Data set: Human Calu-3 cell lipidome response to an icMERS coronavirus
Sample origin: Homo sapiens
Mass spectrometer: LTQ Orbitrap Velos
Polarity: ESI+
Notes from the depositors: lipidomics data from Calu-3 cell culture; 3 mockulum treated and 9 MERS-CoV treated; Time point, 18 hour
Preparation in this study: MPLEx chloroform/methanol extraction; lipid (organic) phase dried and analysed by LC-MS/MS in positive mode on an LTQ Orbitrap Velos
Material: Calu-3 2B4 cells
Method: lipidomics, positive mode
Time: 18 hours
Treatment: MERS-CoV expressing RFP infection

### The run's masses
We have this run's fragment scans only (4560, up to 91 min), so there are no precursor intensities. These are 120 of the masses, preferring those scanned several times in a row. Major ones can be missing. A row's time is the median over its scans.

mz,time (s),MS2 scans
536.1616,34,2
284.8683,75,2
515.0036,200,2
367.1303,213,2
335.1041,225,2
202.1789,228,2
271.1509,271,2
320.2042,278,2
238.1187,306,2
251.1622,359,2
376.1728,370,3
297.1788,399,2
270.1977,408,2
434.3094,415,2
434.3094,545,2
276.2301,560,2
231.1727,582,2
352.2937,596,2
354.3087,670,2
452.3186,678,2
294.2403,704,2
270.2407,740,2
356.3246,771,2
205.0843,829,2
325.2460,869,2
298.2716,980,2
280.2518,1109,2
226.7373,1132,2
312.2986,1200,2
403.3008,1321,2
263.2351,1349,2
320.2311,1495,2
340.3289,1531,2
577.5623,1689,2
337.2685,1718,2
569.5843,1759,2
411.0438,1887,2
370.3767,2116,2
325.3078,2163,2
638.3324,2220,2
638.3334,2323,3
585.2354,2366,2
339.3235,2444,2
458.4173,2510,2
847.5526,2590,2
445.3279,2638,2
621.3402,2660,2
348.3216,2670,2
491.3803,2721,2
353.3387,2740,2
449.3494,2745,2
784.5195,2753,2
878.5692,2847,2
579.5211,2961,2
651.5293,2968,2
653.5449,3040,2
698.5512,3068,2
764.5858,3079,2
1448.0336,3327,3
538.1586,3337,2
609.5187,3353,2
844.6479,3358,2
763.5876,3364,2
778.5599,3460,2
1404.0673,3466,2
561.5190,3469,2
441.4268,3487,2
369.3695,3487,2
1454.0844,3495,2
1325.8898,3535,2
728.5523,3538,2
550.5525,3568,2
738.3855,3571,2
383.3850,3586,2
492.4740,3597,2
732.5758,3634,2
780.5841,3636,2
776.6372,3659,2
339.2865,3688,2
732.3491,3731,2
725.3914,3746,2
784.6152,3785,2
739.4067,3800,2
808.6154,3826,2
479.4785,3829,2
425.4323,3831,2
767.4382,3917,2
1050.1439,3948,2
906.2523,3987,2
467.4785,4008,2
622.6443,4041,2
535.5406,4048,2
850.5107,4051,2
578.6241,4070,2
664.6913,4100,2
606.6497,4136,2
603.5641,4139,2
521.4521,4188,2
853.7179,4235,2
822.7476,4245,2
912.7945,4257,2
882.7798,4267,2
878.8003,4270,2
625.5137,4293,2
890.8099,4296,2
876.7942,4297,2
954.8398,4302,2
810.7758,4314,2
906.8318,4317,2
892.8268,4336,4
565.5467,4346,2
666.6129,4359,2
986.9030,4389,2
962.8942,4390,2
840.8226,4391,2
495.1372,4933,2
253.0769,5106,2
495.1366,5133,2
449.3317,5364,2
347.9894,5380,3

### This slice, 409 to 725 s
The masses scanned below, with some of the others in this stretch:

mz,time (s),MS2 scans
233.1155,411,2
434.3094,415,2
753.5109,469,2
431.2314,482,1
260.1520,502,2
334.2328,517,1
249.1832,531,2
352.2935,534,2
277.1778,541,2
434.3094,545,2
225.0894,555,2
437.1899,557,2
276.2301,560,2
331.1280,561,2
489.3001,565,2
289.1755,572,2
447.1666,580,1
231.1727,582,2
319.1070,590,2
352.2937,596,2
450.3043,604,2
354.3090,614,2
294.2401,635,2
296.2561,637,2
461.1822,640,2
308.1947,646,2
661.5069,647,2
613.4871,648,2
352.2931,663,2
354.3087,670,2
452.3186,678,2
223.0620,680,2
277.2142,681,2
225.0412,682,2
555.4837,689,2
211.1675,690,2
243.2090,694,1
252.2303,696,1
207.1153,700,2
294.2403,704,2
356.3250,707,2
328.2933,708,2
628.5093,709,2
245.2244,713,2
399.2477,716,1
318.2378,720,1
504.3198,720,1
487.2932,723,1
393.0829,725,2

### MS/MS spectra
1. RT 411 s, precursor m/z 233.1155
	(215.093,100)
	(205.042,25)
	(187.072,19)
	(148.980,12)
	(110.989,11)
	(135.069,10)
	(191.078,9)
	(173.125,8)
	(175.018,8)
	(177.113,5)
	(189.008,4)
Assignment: Ion formula C14H17O3+; adduct and structure open. A better scan would help confirm this. Some main peaks are unassigned, so the spectrum may be mixed.

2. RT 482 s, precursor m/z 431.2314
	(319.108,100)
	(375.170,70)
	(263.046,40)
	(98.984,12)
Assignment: Precursor loses C4H8 to 375.170. Tentative formulas, best first: C25H36O4P+ 0.37. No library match.

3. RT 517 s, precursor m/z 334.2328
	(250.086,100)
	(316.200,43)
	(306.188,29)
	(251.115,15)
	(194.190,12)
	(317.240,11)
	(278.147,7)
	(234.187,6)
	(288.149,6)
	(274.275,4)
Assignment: Ion formula C18H33NNaO3+; adduct and structure open. This ion alone may not settle the call. Some main peaks are unassigned, so the spectrum may be mixed.

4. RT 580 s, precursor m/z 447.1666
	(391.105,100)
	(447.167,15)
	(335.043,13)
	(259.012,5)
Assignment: Precursor loses C4H8 to 391.105. Tentative formulas, best first: C20H33O7P2+ 0.29. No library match.

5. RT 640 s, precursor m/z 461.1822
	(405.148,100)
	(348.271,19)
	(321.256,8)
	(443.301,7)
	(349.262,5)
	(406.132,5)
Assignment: Tentative formulas, best first: C30H25N2O3+ 0.09. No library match.

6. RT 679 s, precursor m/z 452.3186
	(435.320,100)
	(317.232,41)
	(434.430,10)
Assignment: Ion formula C22H46NO8+; adduct and structure open. A better scan would help confirm this.

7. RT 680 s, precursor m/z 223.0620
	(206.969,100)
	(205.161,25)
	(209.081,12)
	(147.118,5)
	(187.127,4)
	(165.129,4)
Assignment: Reads as siloxane background ion. A better scan would help confirm this. Confidence 0.93.

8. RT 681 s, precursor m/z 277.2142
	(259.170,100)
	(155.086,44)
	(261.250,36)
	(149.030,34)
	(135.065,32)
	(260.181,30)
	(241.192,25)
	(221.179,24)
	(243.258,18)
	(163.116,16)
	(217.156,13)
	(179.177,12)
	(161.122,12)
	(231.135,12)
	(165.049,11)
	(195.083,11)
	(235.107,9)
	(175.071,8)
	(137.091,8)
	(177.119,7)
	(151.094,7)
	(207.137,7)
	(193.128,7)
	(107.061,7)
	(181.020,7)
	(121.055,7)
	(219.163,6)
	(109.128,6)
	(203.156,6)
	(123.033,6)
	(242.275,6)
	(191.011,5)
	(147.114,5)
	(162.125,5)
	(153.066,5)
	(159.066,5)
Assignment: Ion formula C18H29O2+; adduct and structure open. A better scan would help confirm this. Some main peaks are unassigned, so the spectrum may be mixed.

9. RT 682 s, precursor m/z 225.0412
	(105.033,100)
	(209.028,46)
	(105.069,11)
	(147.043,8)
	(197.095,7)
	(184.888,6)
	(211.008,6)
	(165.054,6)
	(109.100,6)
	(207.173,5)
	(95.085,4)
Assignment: Small ions: 105.069 C8H9+. Formula: undetermined. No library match.

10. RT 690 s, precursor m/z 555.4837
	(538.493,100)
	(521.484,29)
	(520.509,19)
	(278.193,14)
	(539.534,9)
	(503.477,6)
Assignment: Ion formula probably C36H63N2O2+. A better scan would help confirm this. Some main peaks are unassigned, so the spectrum may be mixed.

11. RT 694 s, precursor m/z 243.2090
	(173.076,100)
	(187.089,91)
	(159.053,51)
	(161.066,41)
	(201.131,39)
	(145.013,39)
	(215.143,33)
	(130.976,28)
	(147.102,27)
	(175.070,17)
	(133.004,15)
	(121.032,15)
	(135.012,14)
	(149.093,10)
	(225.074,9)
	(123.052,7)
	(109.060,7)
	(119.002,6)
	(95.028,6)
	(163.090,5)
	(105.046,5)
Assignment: Ion formula C18H27+; adduct and structure open. A better scan would help confirm this. Some main peaks are unassigned, so the spectrum may be mixed.

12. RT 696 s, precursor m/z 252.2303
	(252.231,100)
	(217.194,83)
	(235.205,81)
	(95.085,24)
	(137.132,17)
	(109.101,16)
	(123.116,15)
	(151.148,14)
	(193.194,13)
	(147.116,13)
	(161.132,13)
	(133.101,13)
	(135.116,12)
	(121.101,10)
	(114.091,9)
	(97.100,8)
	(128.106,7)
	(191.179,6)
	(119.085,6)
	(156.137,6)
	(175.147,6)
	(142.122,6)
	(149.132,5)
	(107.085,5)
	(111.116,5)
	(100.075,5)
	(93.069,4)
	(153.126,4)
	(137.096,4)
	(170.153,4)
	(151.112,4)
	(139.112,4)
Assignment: Likely formula C16H29NO ([M+H]+, ion C16H30NO+). Confidence 0.85. Likely class: Fatty Acyls.
Assigned peaks: 252.231 = C16H30NO+ (precursor) | 235.205 = C16H27O+ (NH3 lost) | 217.194 = C16H25+ (H2O + NH3 lost) | 193.194 = C14H25+ (C2H5NO lost) | 191.179 = C14H23+ (C2H7NO lost) | 175.147 = C13H19+ | 170.153 = C10H20NO+ (C6H10 lost) | 156.137 = C9H18NO+ (C7H12 lost) | 153.126 = C10H17O+ (C6H13N lost) | 151.148 = C11H19+ | 151.112 = C10H15O+ | 149.132 = C11H17+ | 142.122 = C8H16NO+ | 139.112 = C9H15O+ | 137.132 = C10H17+ | 137.096 = C9H13O+ | 135.116 = C10H15+ | 133.101 = C10H13+ | 128.106 = C7H14NO+ | 123.116 = C9H15+ | 121.101 = C9H13+ | 119.085 = C9H11+ | 114.091 = C6H12NO+ | 111.116 = C8H15+ | 109.101 = C8H13+ | 107.085 = C8H11+ | 100.075 = C5H10NO+ | 97.100 = C7H13+ | 95.085 = C7H11+ | 93.069 = C7H9+

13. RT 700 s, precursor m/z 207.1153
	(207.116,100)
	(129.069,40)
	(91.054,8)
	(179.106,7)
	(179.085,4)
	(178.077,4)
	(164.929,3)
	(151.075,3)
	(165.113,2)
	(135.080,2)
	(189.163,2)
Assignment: Ion formula probably C16H15+. This spectrum alone may not be enough to confirm it. Confidence 0.84.
Assigned peaks: 207.116 = C16H15+ (precursor) | 179.085 = C14H11+ (C2H4 lost) | 129.069 = C10H9+ (C6H6 lost) | 91.054 = C7H7+

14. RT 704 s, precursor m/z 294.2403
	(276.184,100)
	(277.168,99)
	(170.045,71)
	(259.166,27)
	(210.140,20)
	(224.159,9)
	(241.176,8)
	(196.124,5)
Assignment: Ion formula C18H32NO2+; adduct and structure open. A better scan would help confirm this. Some main peaks are unassigned, so the spectrum may be mixed.

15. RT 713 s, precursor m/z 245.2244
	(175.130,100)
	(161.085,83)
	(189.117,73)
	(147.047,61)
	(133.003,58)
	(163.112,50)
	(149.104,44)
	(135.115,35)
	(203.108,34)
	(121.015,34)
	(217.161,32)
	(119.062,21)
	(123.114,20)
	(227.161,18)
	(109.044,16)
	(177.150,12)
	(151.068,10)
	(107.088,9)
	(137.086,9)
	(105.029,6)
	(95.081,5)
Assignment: Ion formula C18H29+; adduct and structure open. A better scan would help confirm this. Some main peaks are unassigned, so the spectrum may be mixed.

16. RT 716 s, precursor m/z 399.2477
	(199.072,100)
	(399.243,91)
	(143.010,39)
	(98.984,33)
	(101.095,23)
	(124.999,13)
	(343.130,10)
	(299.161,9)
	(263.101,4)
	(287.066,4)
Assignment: Likely Tri(butoxyethyl)phosphate, CCCCOCCOP(=O)(OCCOCCCC)OCCOCCCC (C18H39O7P, [M+H]+). Confidence 0.88. Likely class: Organic phosphoric acids and derivatives.
Assigned peaks: 299.161 = C12H28O6P+ from *OP(=O)(OCCOCCCC)OCCOCCCC | 199.072 = C6H16O5P+ | 143.010 = C2H8O5P+ | 124.999 = C2H6O4P+ | 101.095 = C6H13O+ from *CCOCCCC | 98.984 = H4O4P+
Candidates for C18H39O7P [M+H]+, with the chance of each: Tri(butoxyethyl)phosphate, CCCCOCCOP(=O)(OCCOCCCC)OCCOCCCC 88% | something else 12%

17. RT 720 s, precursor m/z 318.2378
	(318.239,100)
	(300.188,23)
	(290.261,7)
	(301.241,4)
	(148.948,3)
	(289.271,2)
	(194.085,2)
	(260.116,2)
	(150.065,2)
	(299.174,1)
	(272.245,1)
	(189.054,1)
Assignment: Ion formula C18H33NNaO2+; adduct and structure open. This ion alone may not settle the call.

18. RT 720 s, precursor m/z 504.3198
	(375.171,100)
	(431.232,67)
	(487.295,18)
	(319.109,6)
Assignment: Ion formula probably C29H47NO4P+. Confidence 0.59.
Assigned peaks: 487.295 = C29H44O4P+ (NH3 lost) | 431.232 = C25H36O4P+ (C4H11N lost) | 375.171 = C21H28O4P+ | 319.109 = C17H20O4P+
Candidates for C29H43O4P [M+NH4]+, with the chance of each: CC(C)(C)c1cc2c(c(C(C)(C)C)c1)OP(=O)(O)Oc1c(cc(C(C)(C)C)cc1C(C)(C)C)C2 47% | something else 53%

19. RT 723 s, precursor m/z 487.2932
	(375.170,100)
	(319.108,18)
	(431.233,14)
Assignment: [M+H]+ of C29H43O4P; best candidate, uncertain: CC(C)(C)c1cc2c(c(C(C)(C)C)c1)OP(=O)(O)Oc1c(cc(C(C)(C)C)cc1C(C)(C)C)C2. Confidence 0.53. Likely class: Organic phosphoric acids and derivatives.
Assigned peaks: 431.233 = C25H36O4P+ (C4H8 lost) | 375.170 = C21H28O4P+ | 319.108 = C17H20O4P+
Candidates for C29H43O4P [M+H]+, with the chance of each: CC(C)(C)c1cc2c(c(C(C)(C)C)c1)OP(=O)(O)Oc1c(cc(C(C)(C)C)cc1C(C)(C)C)C2 53% | CC(C)(C)c1ccc2c(C(C)(C)C)c1Cc1c(C(C)(C)C)ccc(c1C(C)(C)C)OP(=O)(O)O2 4% | COP1(=O)Oc2c(cc(C(C)(C)C)cc2C(C)(C)C)-c2cc(C(C)(C)C)cc(C(C)(C)C)c2O1 4% | CC(C)(C)c1cc2c(c(C(C)(C)C)c1)Cc1c(cc(C(C)(C)C)cc1C(C)(C)C)OP(=O)(O)O2 4% | something else 35%

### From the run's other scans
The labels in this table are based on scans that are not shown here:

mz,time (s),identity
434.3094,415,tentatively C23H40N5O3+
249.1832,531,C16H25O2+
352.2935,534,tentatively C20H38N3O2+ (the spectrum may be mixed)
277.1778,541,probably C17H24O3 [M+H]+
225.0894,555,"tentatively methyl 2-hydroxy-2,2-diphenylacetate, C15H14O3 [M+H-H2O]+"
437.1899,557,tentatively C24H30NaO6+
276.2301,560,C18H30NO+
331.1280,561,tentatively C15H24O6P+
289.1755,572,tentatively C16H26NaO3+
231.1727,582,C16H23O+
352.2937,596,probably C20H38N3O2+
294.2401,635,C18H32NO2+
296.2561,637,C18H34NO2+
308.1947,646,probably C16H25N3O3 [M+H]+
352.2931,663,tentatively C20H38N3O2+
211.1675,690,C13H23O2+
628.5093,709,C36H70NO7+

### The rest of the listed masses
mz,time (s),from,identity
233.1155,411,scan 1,probably C14H17O3+ (the spectrum may be mixed)
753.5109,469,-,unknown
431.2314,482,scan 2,unknown
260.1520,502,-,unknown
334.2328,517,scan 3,probably C18H33NNaO3+ (the spectrum may be mixed)
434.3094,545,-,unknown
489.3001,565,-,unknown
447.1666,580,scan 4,unknown
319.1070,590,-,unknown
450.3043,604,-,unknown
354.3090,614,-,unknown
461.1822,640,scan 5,unknown
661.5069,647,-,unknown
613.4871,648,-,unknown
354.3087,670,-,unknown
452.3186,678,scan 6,probably C22H46NO8+
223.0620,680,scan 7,probably a siloxane background ion
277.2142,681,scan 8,probably C18H29O2+ (the spectrum may be mixed)
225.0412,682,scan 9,unknown
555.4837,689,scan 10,tentatively C36H63N2O2+ (the spectrum may be mixed)
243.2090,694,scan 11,probably C18H27+ (the spectrum may be mixed)
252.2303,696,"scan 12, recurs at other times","probably C16H29NO [M+H]+ (perhaps background, or a peak's tail)"
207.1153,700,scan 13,tentatively C16H15+
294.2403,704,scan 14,probably C18H32NO2+ (the spectrum may be mixed)
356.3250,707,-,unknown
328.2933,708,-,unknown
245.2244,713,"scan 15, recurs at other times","probably C18H29+ (the spectrum may be mixed) (perhaps background, or a peak's tail)"
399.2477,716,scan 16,"likely Tri(butoxyethyl)phosphate, C18H39O7P [M+H]+, usually a lab contaminant"
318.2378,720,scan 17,probably C18H33NNaO2+
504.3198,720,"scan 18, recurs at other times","tentatively C29H47NO4P+ (perhaps background, or a peak's tail)"
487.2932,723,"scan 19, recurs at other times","tentatively CC(C)(C)c1cc2c(c(C(C)(C)C)c1)OP(=O)(O)Oc1c(cc(C(C)(C)C)cc1C(C)(C)C)C2, C29H43O4P [M+H]+, usually a lab contaminant (perhaps background, or a peak's tail)"
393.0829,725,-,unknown